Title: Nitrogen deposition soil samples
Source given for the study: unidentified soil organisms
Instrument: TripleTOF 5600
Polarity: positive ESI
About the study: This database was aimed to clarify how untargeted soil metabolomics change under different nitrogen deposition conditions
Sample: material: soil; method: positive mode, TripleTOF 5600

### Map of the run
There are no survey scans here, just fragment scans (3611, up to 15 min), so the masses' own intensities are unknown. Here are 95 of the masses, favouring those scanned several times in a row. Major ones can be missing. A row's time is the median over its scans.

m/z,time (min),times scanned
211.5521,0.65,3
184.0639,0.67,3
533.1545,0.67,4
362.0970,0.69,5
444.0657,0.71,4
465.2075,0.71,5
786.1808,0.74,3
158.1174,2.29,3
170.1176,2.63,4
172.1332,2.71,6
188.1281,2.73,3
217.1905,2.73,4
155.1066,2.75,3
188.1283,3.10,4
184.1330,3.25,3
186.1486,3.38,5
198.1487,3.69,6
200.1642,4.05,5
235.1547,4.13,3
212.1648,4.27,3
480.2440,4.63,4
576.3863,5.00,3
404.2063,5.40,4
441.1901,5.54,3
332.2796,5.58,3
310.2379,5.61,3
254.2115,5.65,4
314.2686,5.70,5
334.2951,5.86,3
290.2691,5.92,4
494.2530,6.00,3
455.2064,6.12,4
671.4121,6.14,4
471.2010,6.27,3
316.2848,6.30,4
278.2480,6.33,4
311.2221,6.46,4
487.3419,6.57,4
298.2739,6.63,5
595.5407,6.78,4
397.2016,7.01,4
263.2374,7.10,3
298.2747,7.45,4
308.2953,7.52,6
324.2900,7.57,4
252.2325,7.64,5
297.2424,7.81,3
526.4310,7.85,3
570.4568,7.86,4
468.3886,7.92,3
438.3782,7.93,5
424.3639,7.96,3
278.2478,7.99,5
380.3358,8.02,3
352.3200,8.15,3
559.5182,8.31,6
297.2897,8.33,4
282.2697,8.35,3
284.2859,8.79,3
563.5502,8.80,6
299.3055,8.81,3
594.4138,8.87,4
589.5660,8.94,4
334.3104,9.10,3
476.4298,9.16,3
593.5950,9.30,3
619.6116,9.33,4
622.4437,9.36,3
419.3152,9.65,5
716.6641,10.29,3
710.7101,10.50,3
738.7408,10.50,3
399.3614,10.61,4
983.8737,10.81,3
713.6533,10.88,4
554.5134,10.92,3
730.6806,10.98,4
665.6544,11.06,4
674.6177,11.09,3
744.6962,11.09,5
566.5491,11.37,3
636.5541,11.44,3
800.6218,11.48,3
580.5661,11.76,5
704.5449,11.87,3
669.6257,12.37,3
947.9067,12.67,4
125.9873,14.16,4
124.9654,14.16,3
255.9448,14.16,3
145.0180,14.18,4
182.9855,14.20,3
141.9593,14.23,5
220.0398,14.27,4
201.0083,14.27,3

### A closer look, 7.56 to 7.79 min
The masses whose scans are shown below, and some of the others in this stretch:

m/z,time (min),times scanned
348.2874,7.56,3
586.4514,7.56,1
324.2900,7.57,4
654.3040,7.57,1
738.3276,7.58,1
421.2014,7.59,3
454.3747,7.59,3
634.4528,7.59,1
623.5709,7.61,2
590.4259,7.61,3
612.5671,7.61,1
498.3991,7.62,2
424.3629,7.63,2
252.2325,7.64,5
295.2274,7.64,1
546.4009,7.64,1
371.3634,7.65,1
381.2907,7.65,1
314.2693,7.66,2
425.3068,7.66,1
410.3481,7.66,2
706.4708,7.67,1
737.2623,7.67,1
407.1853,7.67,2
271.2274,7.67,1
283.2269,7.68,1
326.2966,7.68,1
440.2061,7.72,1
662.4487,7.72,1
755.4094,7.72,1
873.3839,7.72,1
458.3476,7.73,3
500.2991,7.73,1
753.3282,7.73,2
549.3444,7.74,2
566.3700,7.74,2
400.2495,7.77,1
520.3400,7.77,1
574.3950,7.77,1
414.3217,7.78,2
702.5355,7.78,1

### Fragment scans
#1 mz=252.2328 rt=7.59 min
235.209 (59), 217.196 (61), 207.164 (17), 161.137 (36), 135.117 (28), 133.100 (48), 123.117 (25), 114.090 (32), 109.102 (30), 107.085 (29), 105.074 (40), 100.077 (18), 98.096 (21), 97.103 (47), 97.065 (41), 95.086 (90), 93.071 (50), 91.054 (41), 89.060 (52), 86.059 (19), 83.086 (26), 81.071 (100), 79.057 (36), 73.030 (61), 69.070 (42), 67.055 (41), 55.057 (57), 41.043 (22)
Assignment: Composition C16H30NO+; not identified further. Estimated probability 0.95.
Peak assignments:
- 67.055 = C5H7+ (C11H23NO lost)
- 69.070 = C5H9+ (C11H21NO lost)
- 81.071 = C6H9+ (C10H21NO lost)
- 83.086 = C6H11+ (C10H19NO lost)
- 86.059 = C4H8NO+ (C12H22 lost)
- 91.054 = C7H7+
- 93.071 = C7H9+ (C9H21NO lost)
- 95.086 = C7H11+ (C9H19NO lost)
- 97.065 = C6H9O+ (C10H21N lost)
- 97.103 = C7H13+ (C9H17NO lost)
- 98.096 = C6H12N+ (C10H18O lost)
- 100.077 = C5H10NO+ (C11H20 lost)
- 107.085 = C8H11+ (C8H19NO lost)
- 109.102 = C8H13+ (C8H17NO lost)
- 123.117 = C9H15+ (C7H15NO lost)
- 133.100 = C10H13+
- 135.117 = C10H15+ (C6H15NO lost)
- 217.196 = C16H25+ (H2O + NH3 lost)

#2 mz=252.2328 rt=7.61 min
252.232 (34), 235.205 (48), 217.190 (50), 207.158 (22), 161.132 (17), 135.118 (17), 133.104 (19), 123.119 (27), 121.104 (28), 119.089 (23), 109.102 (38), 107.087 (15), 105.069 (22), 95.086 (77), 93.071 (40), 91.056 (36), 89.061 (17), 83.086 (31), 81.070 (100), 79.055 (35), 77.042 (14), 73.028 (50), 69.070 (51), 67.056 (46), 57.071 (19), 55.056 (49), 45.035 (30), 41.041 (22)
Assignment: Composition C16H30NO+; not identified further. Estimated probability 1.00.
Peak assignments:
- 45.035 = C2H5O+
- 55.056 = C4H7+ (C12H23NO lost)
- 57.071 = C4H9+ (C12H21NO lost)
- 69.070 = C5H9+ (C11H21NO lost)
- 79.055 = C6H7+ (C10H23NO lost)
- 81.070 = C6H9+ (C10H21NO lost)
- 83.086 = C6H11+ (C10H19NO lost)
- 91.056 = C7H7+
- 93.071 = C7H9+ (C9H21NO lost)
- 95.086 = C7H11+ (C9H19NO lost)
- 105.069 = C8H9+
- 107.087 = C8H11+ (C8H19NO lost)
- 109.102 = C8H13+ (C8H17NO lost)
- 123.119 = C9H15+ (C7H15NO lost)
- 135.118 = C10H15+ (C6H15NO lost)
- 235.205 = C16H27O+ (NH3 lost)
- 252.232 = precursor

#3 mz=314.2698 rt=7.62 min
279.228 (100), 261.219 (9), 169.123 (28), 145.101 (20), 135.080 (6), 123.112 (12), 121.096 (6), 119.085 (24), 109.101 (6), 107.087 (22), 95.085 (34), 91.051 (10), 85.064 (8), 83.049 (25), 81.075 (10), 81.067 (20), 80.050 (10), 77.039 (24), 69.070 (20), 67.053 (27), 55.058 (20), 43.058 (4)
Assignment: Composition C18H36NO3+; not identified further. Estimated probability 0.94.
Peak assignments:
- 69.070 = C5H9+
- 77.039 = C6H5+
- 83.049 = C5H7O+
- 85.064 = C5H9O+
- 95.085 = C7H11+
- 107.087 = C8H11+
- 109.101 = C8H13+
- 119.085 = C9H11+
- 135.080 = C9H11O+
- 145.101 = C11H13+
- 169.123 = C10H17O2+ (C8H19NO lost)

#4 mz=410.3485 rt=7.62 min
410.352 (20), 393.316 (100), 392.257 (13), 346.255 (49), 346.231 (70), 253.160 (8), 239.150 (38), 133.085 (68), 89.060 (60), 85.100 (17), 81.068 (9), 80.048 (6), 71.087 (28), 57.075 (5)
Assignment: Likely formula C21H44O6 ([M+NH4]+, ion C21H48NO6+).

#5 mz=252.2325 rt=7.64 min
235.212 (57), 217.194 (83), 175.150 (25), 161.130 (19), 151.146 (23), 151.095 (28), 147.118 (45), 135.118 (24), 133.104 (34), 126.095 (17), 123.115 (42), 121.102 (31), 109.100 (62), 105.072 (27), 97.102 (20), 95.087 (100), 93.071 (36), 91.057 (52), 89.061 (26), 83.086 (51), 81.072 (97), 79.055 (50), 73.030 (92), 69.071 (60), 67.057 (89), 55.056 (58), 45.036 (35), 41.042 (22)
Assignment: Precursor loses H2O + NH3 to 217.194. Small ions: 135.118 C10H15+, 121.102 C9H13+, 97.102 C7H13+, 95.087 C7H11+, 93.071 C7H9+, 83.086 C6H11+, 81.072 C6H9+, 79.055 C6H7+, 69.071 C5H9+, 55.056 C4H7+.

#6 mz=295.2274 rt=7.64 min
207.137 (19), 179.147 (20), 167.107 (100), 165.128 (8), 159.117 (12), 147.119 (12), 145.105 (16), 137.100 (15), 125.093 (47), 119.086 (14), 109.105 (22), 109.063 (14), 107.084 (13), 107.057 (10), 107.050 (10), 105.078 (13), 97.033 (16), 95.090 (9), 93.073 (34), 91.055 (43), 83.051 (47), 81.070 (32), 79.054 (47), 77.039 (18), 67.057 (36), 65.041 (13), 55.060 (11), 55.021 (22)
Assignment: Composition C18H31O3+; not identified further. A better scan would help confirm this. Much of the strong signal is not assigned to this ion.

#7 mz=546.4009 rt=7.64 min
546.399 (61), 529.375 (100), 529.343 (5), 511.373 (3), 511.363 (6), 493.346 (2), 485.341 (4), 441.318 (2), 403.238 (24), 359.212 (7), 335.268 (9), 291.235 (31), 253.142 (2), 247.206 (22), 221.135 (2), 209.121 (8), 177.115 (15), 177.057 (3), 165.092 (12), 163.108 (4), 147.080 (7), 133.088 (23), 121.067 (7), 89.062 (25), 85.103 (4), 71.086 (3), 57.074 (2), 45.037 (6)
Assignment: Likely formula C29H52O8 ([M+NH4]+, ion C29H56NO8+). Estimated probability 0.97. Class: Benzene and substituted derivatives.
Candidates for C29H52O8 [M+NH4]+, with the chance of each:
- CCCCCCC(C)(C)c1ccc(OCCOCCOCCOCCOCCOCCOCCO)cc1 (31%)
- CCCCCCCCCc1ccc(OCCOCCOCCOCCOCCOCCOCCO)cc1 (15%)
- CCC(C)CCC(CC)c1ccc(OCCOCCOCCOCCOCCOCCOCCO)cc1 (5%)
- CC(C)CCCCCCc1ccc(OCCOCCOCCOCCOCCOCCOCCO)cc1 (4%)
- not listed (45%)
Peak assignments:
- 85.103 = C6H13+
- 147.080 = C10H11O+
- 165.092 = C10H13O2+
- 247.206 = C17H27O+
- 291.235 = C19H31O2+
- 511.363 = C29H51O7+ (H2O + NH3 lost)
- 529.375 = C29H53O8+ (NH3 lost)
- 546.399 = precursor

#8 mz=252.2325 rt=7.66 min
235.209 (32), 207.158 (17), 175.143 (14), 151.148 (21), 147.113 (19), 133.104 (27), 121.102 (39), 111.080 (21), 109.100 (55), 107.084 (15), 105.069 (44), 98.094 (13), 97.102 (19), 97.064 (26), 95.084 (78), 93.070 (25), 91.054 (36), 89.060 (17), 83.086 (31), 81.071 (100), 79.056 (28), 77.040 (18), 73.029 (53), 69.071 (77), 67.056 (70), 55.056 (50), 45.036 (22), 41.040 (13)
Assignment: A weak lead: FA 16:2 amide, C16H29NO, [M+H]+. Estimated probability 0.51.
Peak assignments:
- 67.056 = C5H7+ (C11H23NO lost)
- 69.071 = C5H9+ (C11H21NO lost)
- 81.071 = C6H9+ (C10H21NO lost)
- 83.086 = C6H11+ (C10H19NO lost)
- 91.054 = C7H7+
- 93.070 = C7H9+ (C9H21NO lost)
- 95.084 = C7H11+ (C9H19NO lost)
- 97.064 = C6H9O+ (C10H21N lost)
- 97.102 = C7H13+ (C9H17NO lost)
- 105.069 = C8H9+
- 107.084 = C8H11+ (C8H19NO lost)
- 109.100 = C8H13+ (C8H17NO lost)
- 111.080 = C7H11O+ (C9H19N lost)
- 121.102 = C9H13+ (C7H17NO lost)
- 151.148 = C11H19+ (C5H11NO lost)

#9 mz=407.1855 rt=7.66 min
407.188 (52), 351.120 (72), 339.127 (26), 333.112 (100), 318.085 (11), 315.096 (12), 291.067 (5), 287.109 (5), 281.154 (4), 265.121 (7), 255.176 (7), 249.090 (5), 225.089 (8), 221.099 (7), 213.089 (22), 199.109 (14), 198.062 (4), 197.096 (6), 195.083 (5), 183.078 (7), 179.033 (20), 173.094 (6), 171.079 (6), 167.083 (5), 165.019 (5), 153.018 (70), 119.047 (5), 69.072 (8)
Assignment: Likely formula C25H26O5 ([M+H]+, ion C25H27O5+). Estimated probability 0.91.
Candidates for C25H26O5 [M+H]+, with the chance of each:
- Sigmoidin E, CC(C)=CCc1cc(C2CC(=O)c3c(O)cc(O)cc3O2)cc2c1OC(C)(C)C=C2 (46%)
- not listed (54%)
Peak assignments:
- 153.018 = C7H5O4+
- 165.019 = C8H5O4+
- 171.079 = C12H11O+
- 179.033 = C9H7O4+
- 197.096 = C14H13O+
- 213.089 = C14H13O2+ (C11H14O3 lost)
- 221.099 = C16H13O+ (C9H14O4 lost)
- 249.090 = C17H13O2+ (C8H14O3 lost)
- 255.176 = C18H23O+ (C7H4O4 lost)
- 265.121 = C18H17O2+ (C7H10O3 lost)
- 281.154 = C19H21O2+ (C6H6O3 lost)
- 287.109 = C20H15O2+ (C5H12O3 lost)
- 291.067 = C18H11O4+ (C7H16O lost)
- 333.112 = C21H17O4+ (C4H10O lost)
- 339.127 = C20H19O5+ (C5H8 lost)
- 351.120 = C21H19O5+ (C4H8 lost)
- 407.188 = precursor

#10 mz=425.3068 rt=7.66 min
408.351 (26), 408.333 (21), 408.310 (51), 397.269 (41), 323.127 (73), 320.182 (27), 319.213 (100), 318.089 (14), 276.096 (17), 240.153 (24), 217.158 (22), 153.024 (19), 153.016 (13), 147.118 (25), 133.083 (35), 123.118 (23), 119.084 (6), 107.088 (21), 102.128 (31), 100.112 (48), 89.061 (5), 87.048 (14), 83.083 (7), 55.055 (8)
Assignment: Tentative composition C28H41O3+. A better scan would help confirm this. Much of the strong signal is not assigned to this ion.

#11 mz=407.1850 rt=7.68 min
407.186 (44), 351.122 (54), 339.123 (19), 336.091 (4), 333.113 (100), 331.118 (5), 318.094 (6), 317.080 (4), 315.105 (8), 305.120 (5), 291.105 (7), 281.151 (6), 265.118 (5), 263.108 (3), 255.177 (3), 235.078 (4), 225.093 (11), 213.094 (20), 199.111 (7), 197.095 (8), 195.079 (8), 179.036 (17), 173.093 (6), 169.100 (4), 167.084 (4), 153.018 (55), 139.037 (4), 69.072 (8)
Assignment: Likely formula C25H26O5 ([M+H]+, ion C25H27O5+). Estimated probability 0.90. Class: Flavonoids.
Candidates for C25H26O5 [M+H]+, with the chance of each:
- Sigmoidin E, CC(C)=CCc1cc(C2CC(=O)c3c(O)cc(O)cc3O2)cc2c1OC(C)(C)C=C2 (46%)
- not listed (54%)
Peak assignments:
- 69.072 = C5H9+
- 153.018 = C7H5O4+
- 179.036 = C9H7O4+
- 195.079 = C14H11O+
- 197.095 = C14H13O+
- 199.111 = C14H15O+
- 225.093 = C15H13O2+ (C10H14O3 lost)
- 235.078 = C16H11O2+ (C9H16O3 lost)
- 305.120 = C20H17O3+ (C5H10O2 lost)
- 333.113 = C21H17O4+ (C4H10O lost)
- 339.123 = C20H19O5+ (C5H8 lost)
- 351.122 = C21H19O5+ (C4H8 lost)
- 407.186 = precursor

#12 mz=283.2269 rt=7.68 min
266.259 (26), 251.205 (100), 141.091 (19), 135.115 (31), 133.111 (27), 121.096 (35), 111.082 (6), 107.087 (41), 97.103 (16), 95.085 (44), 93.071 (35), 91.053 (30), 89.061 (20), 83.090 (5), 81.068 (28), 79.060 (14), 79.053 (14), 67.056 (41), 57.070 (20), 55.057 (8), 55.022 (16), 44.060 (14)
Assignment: Tentative composition C17H31O3+.

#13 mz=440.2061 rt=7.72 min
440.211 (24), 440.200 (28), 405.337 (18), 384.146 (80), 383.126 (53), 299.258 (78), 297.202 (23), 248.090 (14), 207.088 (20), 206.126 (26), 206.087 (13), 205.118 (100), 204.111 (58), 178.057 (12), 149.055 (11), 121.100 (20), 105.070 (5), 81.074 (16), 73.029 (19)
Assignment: Precursor loses C4H8 to 384.146. Small ions: 73.029 C3H5O2+.

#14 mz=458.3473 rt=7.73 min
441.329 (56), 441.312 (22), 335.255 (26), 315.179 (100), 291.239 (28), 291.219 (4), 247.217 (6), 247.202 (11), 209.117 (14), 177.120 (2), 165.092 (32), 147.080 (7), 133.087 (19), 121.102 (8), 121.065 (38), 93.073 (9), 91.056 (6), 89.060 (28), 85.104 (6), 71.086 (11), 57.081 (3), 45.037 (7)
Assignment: Composition C25H48NO6+; not identified further. Estimated probability 0.99.
Peak assignments:
- 71.086 = C5H11+
- 91.056 = C7H7+
- 121.065 = C8H9O+
- 121.102 = C9H13+
- 147.080 = C10H11O+
- 165.092 = C10H13O2+
- 209.117 = C12H17O3+
- 315.179 = C16H27O6+ (C9H21N lost)

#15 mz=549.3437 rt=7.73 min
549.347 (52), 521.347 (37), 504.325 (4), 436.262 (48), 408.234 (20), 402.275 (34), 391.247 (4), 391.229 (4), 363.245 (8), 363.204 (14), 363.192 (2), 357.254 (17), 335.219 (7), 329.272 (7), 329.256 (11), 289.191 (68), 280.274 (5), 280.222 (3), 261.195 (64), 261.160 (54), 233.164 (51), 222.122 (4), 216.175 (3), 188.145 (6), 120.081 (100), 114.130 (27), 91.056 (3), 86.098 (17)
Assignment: Likely formula C32H44N4O4 ([M+H]+, ion C32H45N4O4+). Estimated probability 0.93.
Peak assignments:
- 86.098 = C5H12N+
- 120.081 = C8H10N+
- 188.145 = C13H18N+
- 233.164 = C14H21N2O+
- 261.160 = C15H21N2O2+
- 280.274 = C17H34N3+
- 289.191 = C17H25N2O2+
- 329.256 = C16H33N4O3+
- 357.254 = C22H33N2O2+ (C10H12N2O2 lost)
- 363.245 = C24H31N2O+ (C8H14N2O3 lost)
- 402.275 = C23H36N3O3+ (C9H9NO lost)
- 408.234 = C29H30NO+
- 504.325 = C31H42N3O3+ (CH3NO lost)
- 521.347 = C31H45N4O3+ (CO lost)
- 549.347 = precursor

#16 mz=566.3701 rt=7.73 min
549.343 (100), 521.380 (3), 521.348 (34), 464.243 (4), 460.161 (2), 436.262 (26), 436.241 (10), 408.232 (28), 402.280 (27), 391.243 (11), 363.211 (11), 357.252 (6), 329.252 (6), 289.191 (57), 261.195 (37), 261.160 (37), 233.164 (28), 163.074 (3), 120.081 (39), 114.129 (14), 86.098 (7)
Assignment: Comes out with scan 15, and the two masses fit one molecule, C32H44N4O4, as [M+H]+ there and [M+NH4]+ here. So this ion is probably C32H48N5O4+.
Peak assignments:
- 86.098 = C5H12N+
- 114.129 = C7H16N+
- 120.081 = C8H10N+
- 261.160 = C15H21N2O2+
- 329.252 = C22H33O2+
- 363.211 = C23H27N2O2+
- 402.280 = C28H36NO+ (C4H12N4O3 lost)
- 521.348 = C31H45N4O3+ (CH3NO lost)
- 549.343 = C32H45N4O4+ (NH3 lost)

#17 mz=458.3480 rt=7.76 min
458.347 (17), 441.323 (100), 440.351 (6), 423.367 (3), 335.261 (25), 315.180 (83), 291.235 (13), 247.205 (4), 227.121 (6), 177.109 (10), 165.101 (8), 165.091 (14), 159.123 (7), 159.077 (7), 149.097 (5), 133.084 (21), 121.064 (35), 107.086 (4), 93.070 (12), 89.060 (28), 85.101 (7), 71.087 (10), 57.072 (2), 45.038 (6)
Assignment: [M+NH4]+ of C25H44O6; a weak lead is CCCCCCC(C)(C)c1ccc(OCCOCCOCCOCCOCCO)cc1 or something close to it. Estimated probability 0.52.
Candidates for C25H44O6 [M+NH4]+, with the chance of each:
- CCCCCCC(C)(C)c1ccc(OCCOCCOCCOCCOCCO)cc1 (39%)
- CCCCCCCCCc1ccc(OCCOCCOCCOCCOCCO)cc1 (12%)
- CCC(C)CCC(CC)c1ccc(OCCOCCOCCOCCOCCO)cc1 (3%)
- not listed (46%)
Peak assignments:
- 71.087 = C5H11+
- 85.101 = C6H13+
- 93.070 = C7H9+
- 107.086 = C8H11+
- 121.064 = C8H9O+
- 149.097 = C10H13O+
- 165.091 = C10H13O2+
- 247.205 = C17H27O+
- 315.180 = C16H27O6+ (C9H21N lost)
- 441.323 = C25H45O6+ (NH3 lost)
- 458.347 = precursor

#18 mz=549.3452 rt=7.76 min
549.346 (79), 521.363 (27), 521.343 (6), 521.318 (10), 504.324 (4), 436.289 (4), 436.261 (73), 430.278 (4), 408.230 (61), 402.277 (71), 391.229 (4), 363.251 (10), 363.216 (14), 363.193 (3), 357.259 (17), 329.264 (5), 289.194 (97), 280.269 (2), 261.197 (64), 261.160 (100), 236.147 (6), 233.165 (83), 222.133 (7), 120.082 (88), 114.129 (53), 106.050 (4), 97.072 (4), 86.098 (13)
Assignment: Likely formula C32H44N4O4 ([M+H]+, ion C32H45N4O4+). Estimated probability 0.92.
Peak assignments:
- 86.098 = C5H12N+
- 114.129 = C7H16N+
- 120.082 = C8H10N+
- 233.165 = C14H21N2O+
- 261.160 = C15H21N2O2+
- 261.197 = C16H25N2O+
- 357.259 = C27H33+ (C5H12N4O4 lost)
- 504.324 = C31H42N3O3+ (CH3NO lost)
- 521.318 = C30H41N4O4+ (C2H4 lost)
- 549.346 = precursor

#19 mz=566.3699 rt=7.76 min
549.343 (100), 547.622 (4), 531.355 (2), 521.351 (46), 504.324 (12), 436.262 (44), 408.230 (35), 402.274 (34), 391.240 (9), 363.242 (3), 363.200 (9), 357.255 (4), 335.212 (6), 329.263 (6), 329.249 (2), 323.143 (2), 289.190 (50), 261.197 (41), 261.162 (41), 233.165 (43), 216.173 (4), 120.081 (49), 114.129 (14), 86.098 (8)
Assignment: Appears at about the same time as scan 15, and together they fit one molecule, C32H44N4O4, as [M+H]+ there and [M+NH4]+ here. So this ion is probably C32H48N5O4+.
Peak assignments:
- 86.098 = C5H12N+
- 114.129 = C7H16N+
- 120.081 = C8H10N+
- 233.165 = C14H21N2O+
- 261.197 = C16H25N2O+
- 329.263 = C21H33N2O+
- 335.212 = C22H27N2O+
- 402.274 = C23H36N3O3+ (C9H12N2O lost)
- 504.324 = C31H42N3O3+ (CH6N2O lost)
- 521.351 = C31H45N4O3+ (CH3NO lost)
- 549.343 = C32H45N4O4+ (NH3 lost)

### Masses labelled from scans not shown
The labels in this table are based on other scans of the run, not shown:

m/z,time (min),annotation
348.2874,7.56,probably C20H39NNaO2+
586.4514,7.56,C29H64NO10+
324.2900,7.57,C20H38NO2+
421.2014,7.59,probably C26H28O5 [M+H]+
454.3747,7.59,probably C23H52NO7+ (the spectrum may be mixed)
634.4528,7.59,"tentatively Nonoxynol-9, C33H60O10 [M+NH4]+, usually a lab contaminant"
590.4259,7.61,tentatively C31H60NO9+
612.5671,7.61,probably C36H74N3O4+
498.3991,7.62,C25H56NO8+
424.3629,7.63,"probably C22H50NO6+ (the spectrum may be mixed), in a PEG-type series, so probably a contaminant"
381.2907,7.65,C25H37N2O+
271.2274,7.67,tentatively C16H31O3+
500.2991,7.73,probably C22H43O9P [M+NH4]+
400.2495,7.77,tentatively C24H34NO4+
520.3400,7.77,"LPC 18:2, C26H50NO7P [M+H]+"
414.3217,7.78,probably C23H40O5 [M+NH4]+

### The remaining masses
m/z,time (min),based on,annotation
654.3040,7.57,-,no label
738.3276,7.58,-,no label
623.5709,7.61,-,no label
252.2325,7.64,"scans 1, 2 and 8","tentatively FA 16:2 amide, C16H29NO [M+H]+"
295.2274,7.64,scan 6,probably C18H31O3+ (the spectrum may be mixed)
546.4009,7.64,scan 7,probably C29H52O8 [M+NH4]+
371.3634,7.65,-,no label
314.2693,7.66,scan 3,C18H36NO3+
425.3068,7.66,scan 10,tentatively C28H41O3+ (the spectrum may be mixed)
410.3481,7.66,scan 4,probably C21H44O6 [M+NH4]+
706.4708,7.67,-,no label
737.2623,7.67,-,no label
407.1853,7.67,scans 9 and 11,probably C25H26O5 [M+H]+
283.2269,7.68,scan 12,tentatively C17H31O3+
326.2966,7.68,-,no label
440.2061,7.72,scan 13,no label
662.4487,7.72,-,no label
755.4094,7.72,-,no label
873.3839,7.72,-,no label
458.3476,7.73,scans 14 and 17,"tentatively CCCCCCC(C)(C)c1ccc(OCCOCCOCCOCCOCCO)cc1 or an isomer, C25H44O6 [M+NH4]+, usually a lab contaminant"
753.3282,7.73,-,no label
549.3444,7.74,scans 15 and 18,probably C32H44N4O4 [M+H]+
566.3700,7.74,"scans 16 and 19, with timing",probably [M+NH4]+ of the molecule that gives 549.3444 (C32H44N4O4)
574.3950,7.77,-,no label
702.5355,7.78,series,"likely an ethoxylated polymer, one of a series 44.026 Da apart in neutral mass"

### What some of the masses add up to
- At 7.74 min, 2 masses probably come from one molecule, C32H44N4O4: 549.3444 [M+H]+ and 566.3700 [M+NH4]+.